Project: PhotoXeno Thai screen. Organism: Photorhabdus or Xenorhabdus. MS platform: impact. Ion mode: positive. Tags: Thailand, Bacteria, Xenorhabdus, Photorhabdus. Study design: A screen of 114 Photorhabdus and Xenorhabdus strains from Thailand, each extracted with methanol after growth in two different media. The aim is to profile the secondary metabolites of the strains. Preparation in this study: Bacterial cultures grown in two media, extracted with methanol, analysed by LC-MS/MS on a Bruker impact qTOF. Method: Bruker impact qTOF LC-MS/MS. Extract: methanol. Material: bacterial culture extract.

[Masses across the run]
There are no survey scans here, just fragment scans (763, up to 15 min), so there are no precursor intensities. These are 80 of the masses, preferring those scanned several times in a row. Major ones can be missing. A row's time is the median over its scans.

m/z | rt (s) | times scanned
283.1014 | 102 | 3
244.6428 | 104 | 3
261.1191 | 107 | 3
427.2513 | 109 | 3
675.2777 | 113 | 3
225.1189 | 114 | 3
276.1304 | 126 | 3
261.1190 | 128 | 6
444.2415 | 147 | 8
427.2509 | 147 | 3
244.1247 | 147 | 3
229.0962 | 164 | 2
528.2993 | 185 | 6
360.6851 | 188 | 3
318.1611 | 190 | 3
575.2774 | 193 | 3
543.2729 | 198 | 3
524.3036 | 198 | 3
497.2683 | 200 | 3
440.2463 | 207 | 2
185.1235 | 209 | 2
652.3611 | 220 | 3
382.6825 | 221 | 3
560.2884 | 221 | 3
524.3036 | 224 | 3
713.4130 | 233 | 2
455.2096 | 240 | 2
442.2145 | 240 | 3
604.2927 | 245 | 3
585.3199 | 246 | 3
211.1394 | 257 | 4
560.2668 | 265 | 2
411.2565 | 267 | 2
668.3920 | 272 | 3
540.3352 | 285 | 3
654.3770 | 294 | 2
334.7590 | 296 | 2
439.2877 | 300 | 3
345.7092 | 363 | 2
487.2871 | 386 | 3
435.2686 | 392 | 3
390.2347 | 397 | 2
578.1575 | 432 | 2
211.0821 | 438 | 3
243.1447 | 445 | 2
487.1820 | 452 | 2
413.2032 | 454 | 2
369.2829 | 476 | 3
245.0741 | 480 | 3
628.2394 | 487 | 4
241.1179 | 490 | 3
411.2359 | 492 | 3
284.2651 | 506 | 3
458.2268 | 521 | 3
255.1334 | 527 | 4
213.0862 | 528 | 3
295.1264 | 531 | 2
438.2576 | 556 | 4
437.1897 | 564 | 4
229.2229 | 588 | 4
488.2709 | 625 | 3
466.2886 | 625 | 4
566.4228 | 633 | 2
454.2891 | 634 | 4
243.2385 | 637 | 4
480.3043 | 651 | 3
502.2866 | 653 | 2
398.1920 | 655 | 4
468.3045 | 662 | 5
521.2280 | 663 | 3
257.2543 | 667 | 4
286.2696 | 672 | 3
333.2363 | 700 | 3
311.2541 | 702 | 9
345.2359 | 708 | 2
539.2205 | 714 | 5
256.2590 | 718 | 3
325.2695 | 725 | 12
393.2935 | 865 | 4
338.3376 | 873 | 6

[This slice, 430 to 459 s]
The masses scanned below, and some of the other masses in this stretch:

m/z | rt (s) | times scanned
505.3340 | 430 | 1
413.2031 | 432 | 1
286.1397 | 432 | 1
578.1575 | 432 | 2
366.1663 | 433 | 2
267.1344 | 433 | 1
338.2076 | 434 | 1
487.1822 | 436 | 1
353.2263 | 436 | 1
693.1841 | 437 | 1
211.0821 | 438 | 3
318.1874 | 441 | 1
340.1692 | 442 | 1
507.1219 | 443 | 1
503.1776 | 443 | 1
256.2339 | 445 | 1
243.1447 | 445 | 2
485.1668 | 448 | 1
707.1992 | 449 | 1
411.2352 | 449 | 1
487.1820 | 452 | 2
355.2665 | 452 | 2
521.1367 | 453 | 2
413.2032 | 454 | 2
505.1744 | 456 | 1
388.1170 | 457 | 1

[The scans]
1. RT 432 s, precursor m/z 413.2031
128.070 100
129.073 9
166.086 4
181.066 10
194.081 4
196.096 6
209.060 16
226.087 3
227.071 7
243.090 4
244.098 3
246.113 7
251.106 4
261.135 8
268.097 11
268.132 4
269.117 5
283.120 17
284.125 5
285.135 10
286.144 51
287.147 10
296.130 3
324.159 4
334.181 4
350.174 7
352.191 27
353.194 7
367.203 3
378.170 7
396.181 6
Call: Best ion formula, uncertain: C23H29N2O5+. Confidence 0.81.
Fragment ions: 128.070 = C6H10NO2+; 166.086 = C9H12NO2+; 181.066 = C13H9O+; 196.096 = C10H14NO3+; 209.060 = C14H9O2+; 227.071 = C14H11O3+; 251.106 = C17H15O2+; 261.135 = C18H17N2+; 268.097 = C16H14NO3+; 269.117 = C17H17O3+; 283.120 = C20H15N2+; 285.135 = C20H17N2+; 286.144 = C17H20NO3+; 334.181 = C22H24NO2+ (loss of CH5NO3); 350.174 = C22H24NO3+ (loss of CH5NO2); 352.191 = C22H26NO3+ (loss of CH3NO2); 378.170 = C23H24NO4+ (loss of H2O + NH3); 396.181 = C23H26NO5+ (loss of NH3)

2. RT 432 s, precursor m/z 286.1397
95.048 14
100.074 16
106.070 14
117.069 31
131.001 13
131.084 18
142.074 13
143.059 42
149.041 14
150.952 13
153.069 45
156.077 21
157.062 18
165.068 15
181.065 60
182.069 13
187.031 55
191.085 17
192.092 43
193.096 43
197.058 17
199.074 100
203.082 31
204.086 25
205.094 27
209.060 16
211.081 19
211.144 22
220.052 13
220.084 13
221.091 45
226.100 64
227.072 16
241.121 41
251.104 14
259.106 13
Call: Best ion formula, uncertain: C17H20NO3+.

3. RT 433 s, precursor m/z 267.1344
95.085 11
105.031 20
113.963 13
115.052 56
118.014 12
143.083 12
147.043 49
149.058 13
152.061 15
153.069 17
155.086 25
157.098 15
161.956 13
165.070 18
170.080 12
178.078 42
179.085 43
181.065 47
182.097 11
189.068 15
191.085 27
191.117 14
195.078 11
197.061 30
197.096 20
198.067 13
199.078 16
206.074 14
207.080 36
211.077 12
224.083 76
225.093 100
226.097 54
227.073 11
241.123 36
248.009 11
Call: Best ion formula, uncertain: C18H19O2+. Confidence 0.68.
Fragment ions: 95.085 = C7H11+; 105.031 = C7H5O+; 115.052 = C9H7+; 147.043 = C9H7O2+; 149.058 = C9H9O2+; 153.069 = C12H9+; 155.086 = C12H11+; 165.070 = C13H9+; 179.085 = C14H11+ (loss of C4H8O2); 181.065 = C13H9O+ (loss of C5H10O); 189.068 = C15H9+; 191.085 = C15H11+ (loss of C3H8O2); 195.078 = C14H11O+ (loss of C4H8O); 197.061 = C13H9O2+ (loss of C5H10); 197.096 = C14H13O+ (loss of C4H6O); 207.080 = C15H11O+ (loss of C3H8O); 241.123 = C16H17O2+ (loss of C2H2)

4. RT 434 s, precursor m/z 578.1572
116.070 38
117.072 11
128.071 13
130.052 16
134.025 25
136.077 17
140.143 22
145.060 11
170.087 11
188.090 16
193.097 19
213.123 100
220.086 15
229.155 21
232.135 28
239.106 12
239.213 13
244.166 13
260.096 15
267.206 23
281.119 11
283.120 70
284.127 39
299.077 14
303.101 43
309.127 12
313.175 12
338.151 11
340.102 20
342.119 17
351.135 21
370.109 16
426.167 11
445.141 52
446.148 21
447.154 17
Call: By mass alone: 140.143 C9H18N+, 116.070 C5H10NO2+.

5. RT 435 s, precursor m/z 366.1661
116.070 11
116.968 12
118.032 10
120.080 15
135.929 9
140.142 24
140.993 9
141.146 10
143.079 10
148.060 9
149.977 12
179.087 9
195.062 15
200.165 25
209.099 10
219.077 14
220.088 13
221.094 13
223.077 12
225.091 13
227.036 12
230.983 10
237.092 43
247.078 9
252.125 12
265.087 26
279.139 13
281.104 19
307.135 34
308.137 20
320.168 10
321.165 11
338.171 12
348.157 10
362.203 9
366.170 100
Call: Best ion formula, uncertain: C22H24NO4+. This scan alone may not settle the call. Confidence 0.79.
Fragment ions: 116.070 = C5H10NO2+; 148.060 = C5H10NO4+; 179.087 = C14H11+; 195.062 = C10H11O4+; 219.077 = C16H11O+; 221.094 = C16H13O+; 225.091 = C15H13O2+; 237.092 = C16H13O2+; 279.139 = C19H19O2+ (loss of C3H5NO2); 307.135 = C20H19O3+ (loss of C2H5NO); 338.171 = C21H24NO3+ (loss of CO); 348.157 = C22H22NO3+ (loss of H2O); 366.170 = C22H24NO4+ (precursor)

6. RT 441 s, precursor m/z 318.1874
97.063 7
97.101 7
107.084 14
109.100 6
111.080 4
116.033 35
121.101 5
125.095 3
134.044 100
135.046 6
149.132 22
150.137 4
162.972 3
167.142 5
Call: C15H28NO6+; most likely C15H27NO6 as [M+H]+. No structure assigned. Confidence 0.89.
Fragment ions: 97.063 = C6H9O+; 97.101 = C7H13+; 107.084 = C8H11+; 109.100 = C8H13+; 111.080 = C7H11O+; 116.033 = C4H6NO3+; 121.101 = C9H13+; 134.044 = C4H8NO4+; 149.132 = C11H17+; 167.142 = C11H19O+
Candidates for C15H27NO6 [M+H]+, with the chance of each: 3-hydroxyundecanoyl aspartic acid, CCCCCCCCC(O)CC(=O)NC(CC(=O)O)C(=O)O (in silico) (0.19); none of these (0.81)

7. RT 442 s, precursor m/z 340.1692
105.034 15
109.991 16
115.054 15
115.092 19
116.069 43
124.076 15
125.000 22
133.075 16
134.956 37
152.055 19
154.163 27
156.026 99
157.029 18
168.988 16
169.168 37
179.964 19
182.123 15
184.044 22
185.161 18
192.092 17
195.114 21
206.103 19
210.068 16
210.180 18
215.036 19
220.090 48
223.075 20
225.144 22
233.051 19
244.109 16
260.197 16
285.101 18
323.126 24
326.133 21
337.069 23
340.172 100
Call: Comes out with scan 6, and together they fit one molecule, C15H27NO6, as [M+H]+ there and [M+Na]+ here. So this ion is probably C15H27NNaO6+.

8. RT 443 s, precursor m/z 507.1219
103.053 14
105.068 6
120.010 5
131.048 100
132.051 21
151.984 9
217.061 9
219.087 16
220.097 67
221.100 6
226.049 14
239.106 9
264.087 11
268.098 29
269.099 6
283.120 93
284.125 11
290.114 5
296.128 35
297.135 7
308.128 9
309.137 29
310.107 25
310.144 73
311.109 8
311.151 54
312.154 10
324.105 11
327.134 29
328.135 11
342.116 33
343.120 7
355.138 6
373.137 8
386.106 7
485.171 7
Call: Reads as metal adduct ion. Confidence 0.56.

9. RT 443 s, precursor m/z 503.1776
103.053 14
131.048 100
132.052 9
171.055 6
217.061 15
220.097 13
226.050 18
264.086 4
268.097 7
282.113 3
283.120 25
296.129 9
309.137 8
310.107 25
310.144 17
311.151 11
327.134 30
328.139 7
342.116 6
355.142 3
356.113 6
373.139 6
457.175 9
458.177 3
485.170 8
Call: C28H27N2O7+; most likely C28H26N2O7 as [M+H]+. No structure assigned. Confidence 0.89.
Fragment ions: 103.053 = C8H7+; 131.048 = C9H7O+; 171.055 = C10H7N2O+; 220.097 = C12H14NO3+; 226.050 = C13H8NO3+; 268.097 = C16H14NO3+; 283.120 = C20H15N2+; 309.137 = C22H17N2+; 310.107 = C18H16NO4+; 310.144 = C19H20NO3+; 311.151 = C22H19N2+; 457.175 = C27H25N2O5+ (loss of CH2O2); 485.170 = C28H25N2O6+ (loss of H2O)

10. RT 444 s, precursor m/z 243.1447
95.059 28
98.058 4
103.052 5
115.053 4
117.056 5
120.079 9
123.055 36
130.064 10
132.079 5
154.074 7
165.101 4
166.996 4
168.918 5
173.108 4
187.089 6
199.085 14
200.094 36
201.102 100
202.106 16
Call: Ranked ion formulas (unconfirmed): C15H19N2O+, score 0.24.

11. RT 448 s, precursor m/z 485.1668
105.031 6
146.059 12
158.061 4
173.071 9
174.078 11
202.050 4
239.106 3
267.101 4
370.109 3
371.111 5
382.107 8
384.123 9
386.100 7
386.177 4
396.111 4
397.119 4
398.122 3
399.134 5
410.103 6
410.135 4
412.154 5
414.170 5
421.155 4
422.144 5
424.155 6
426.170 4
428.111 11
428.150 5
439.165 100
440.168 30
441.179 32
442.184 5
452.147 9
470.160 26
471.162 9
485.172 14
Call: C28H25N2O6+; most likely C28H24N2O6 as [M+H]+. No structure assigned. Confidence 0.76.
Fragment ions: 105.031 = C7H5O+; 146.059 = C9H8NO+; 173.071 = C10H9N2O+; 267.101 = C17H15O3+; 382.107 = C24H16NO4+; 384.123 = C24H18NO4+; 386.100 = C23H16NO5+ (loss of C5H9NO); 397.119 = C24H17N2O4+ (loss of C4H8O2); 399.134 = C24H19N2O4+ (loss of C4H6O2); 410.135 = C26H20NO4+ (loss of C2H5NO2); 412.154 = C26H22NO4+ (loss of C2H3NO2); 414.170 = C26H24NO4+ (loss of C2HNO2); 421.155 = C27H21N2O3+ (loss of CH2O2 + H2O); 424.155 = C27H22NO4+ (loss of CH3NO2); 426.170 = C27H24NO4+ (loss of CHNO2); 428.111 = C25H18NO6+ (loss of C3H7N); 428.150 = C26H22NO5+ (loss of C2H3NO); 439.165 = C27H23N2O4+ (loss of CH2O2); 441.179 = C27H25N2O4+ (loss of CO2); 485.172 = C28H25N2O6+ (precursor)

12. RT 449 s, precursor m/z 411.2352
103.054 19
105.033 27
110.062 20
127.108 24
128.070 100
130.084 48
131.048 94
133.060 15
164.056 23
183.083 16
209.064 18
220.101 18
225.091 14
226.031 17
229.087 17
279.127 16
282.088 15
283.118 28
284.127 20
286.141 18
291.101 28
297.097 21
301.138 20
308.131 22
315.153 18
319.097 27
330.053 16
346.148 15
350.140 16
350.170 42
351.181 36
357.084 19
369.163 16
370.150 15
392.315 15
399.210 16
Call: Ranked ion formulas (unconfirmed): C23H31N4O3+, score 0.10.

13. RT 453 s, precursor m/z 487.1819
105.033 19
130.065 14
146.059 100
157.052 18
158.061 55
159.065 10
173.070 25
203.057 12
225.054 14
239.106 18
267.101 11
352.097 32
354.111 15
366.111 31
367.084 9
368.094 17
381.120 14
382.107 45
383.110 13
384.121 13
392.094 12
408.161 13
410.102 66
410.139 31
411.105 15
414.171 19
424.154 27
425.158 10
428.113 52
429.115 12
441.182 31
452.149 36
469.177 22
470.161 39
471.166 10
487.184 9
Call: C28H27N2O6+; most likely C28H26N2O6 as [M+H]+. No structure assigned. Confidence 0.75.
Fragment ions: 105.033 = C7H5O+; 130.065 = C9H8N+; 146.059 = C9H8NO+; 158.061 = C10H8NO+; 173.070 = C10H9N2O+; 225.054 = C14H9O3+; 239.106 = C16H15O2+; 267.101 = C17H15O3+; 352.097 = C23H14NO3+; 354.111 = C23H16NO3+; 366.111 = C24H16NO3+; 381.120 = C24H17N2O3+; 382.107 = C24H16NO4+; 384.121 = C24H18NO4+; 392.094 = C25H14NO4+; 408.161 = C27H22NO3+ (loss of CH5NO3); 410.102 = C25H16NO5+; 410.139 = C26H20NO4+ (loss of C2H7NO2); 414.171 = C26H24NO4+ (loss of C2H3NO2); 424.154 = C27H22NO4+ (loss of CH5NO2); 428.113 = C25H18NO6+ (loss of C3H9N); 441.182 = C27H25N2O4+ (loss of CH2O2); 452.149 = C28H22NO5+ (loss of H2O + NH3); 469.177 = C28H25N2O5+ (loss of H2O); 470.161 = C28H24NO6+ (loss of NH3); 487.184 = C28H27N2O6+ (precursor)

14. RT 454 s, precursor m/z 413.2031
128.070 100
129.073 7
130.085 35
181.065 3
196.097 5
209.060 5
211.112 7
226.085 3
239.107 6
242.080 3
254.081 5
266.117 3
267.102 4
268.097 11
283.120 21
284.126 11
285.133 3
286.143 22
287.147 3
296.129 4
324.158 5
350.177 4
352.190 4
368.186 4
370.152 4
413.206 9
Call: Ranked ion formulas (unconfirmed): C23H29N2O5+, score 0.64. If right, neutral C23H28N2O5, [M+H]+. If C23H29N2O5+: assigned ions: 368.186 C22H26NO4+, 352.190 C22H26NO3+, 324.158 C20H22NO3+, 286.143 C17H20NO3+, 284.126 C17H18NO3+, 283.120 C20H15N2+, 268.097 C16H14NO3+, 254.081 C15H12NO3+, 239.107 C16H15O2+, 211.112 C15H15O+, 209.060 C14H9O2+, 196.097 C10H14NO3+, 130.085 C6H12NO2+, 128.070 C6H10NO2+.

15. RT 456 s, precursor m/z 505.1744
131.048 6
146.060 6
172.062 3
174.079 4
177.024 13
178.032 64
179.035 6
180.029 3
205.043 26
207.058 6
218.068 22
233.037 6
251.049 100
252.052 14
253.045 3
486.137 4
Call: C28H29N2O5S+; most likely C28H28N2O5S as [M+H]+. No structure assigned. This scan alone may not settle the call. Confidence 0.72.
Fragment ions: 131.048 = C9H7O+; 146.060 = C9H8NO+; 178.032 = C9H8NOS+; 205.043 = C10H9N2OS+; 207.058 = C10H11N2OS+

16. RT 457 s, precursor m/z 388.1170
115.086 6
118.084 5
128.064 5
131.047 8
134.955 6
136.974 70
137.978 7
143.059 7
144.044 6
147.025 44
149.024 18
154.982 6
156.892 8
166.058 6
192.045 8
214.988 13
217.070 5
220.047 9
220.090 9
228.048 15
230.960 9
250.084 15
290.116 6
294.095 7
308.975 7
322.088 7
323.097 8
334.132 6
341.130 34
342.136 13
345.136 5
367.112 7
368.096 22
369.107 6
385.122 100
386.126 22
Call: By mass alone: 118.084 C5H12NO2+, 115.086 C5H11N2O+.

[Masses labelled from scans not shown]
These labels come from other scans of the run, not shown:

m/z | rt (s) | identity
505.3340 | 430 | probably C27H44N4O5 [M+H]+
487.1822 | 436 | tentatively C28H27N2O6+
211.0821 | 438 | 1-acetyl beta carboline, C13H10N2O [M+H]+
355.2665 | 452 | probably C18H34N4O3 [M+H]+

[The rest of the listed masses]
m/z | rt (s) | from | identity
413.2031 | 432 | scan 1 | tentatively C23H29N2O5+
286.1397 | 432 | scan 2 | tentatively C17H20NO3+
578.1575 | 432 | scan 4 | no label
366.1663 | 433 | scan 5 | tentatively C22H24NO4+
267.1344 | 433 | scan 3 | tentatively C18H19O2+
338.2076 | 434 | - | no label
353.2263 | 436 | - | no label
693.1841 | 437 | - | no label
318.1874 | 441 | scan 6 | probably C15H27NO6 [M+H]+
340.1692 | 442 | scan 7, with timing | probably [M+Na]+ of the molecule that gives 318.1874 (C15H27NO6)
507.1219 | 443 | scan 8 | probably a metal adduct ion
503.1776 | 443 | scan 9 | probably C28H26N2O7 [M+H]+
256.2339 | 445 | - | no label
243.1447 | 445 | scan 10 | no label
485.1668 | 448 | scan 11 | probably C28H24N2O6 [M+H]+
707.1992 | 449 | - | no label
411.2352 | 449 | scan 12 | no label
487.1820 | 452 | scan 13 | probably C28H26N2O6 [M+H]+
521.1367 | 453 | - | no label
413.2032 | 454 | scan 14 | no label
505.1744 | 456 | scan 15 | probably C28H28N2O5S [M+H]+
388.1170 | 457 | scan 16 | no label

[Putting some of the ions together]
- At 441 s, 2 masses probably come from one molecule, C15H27NO6: 318.1874 [M+H]+ and 340.1692 [M+Na]+.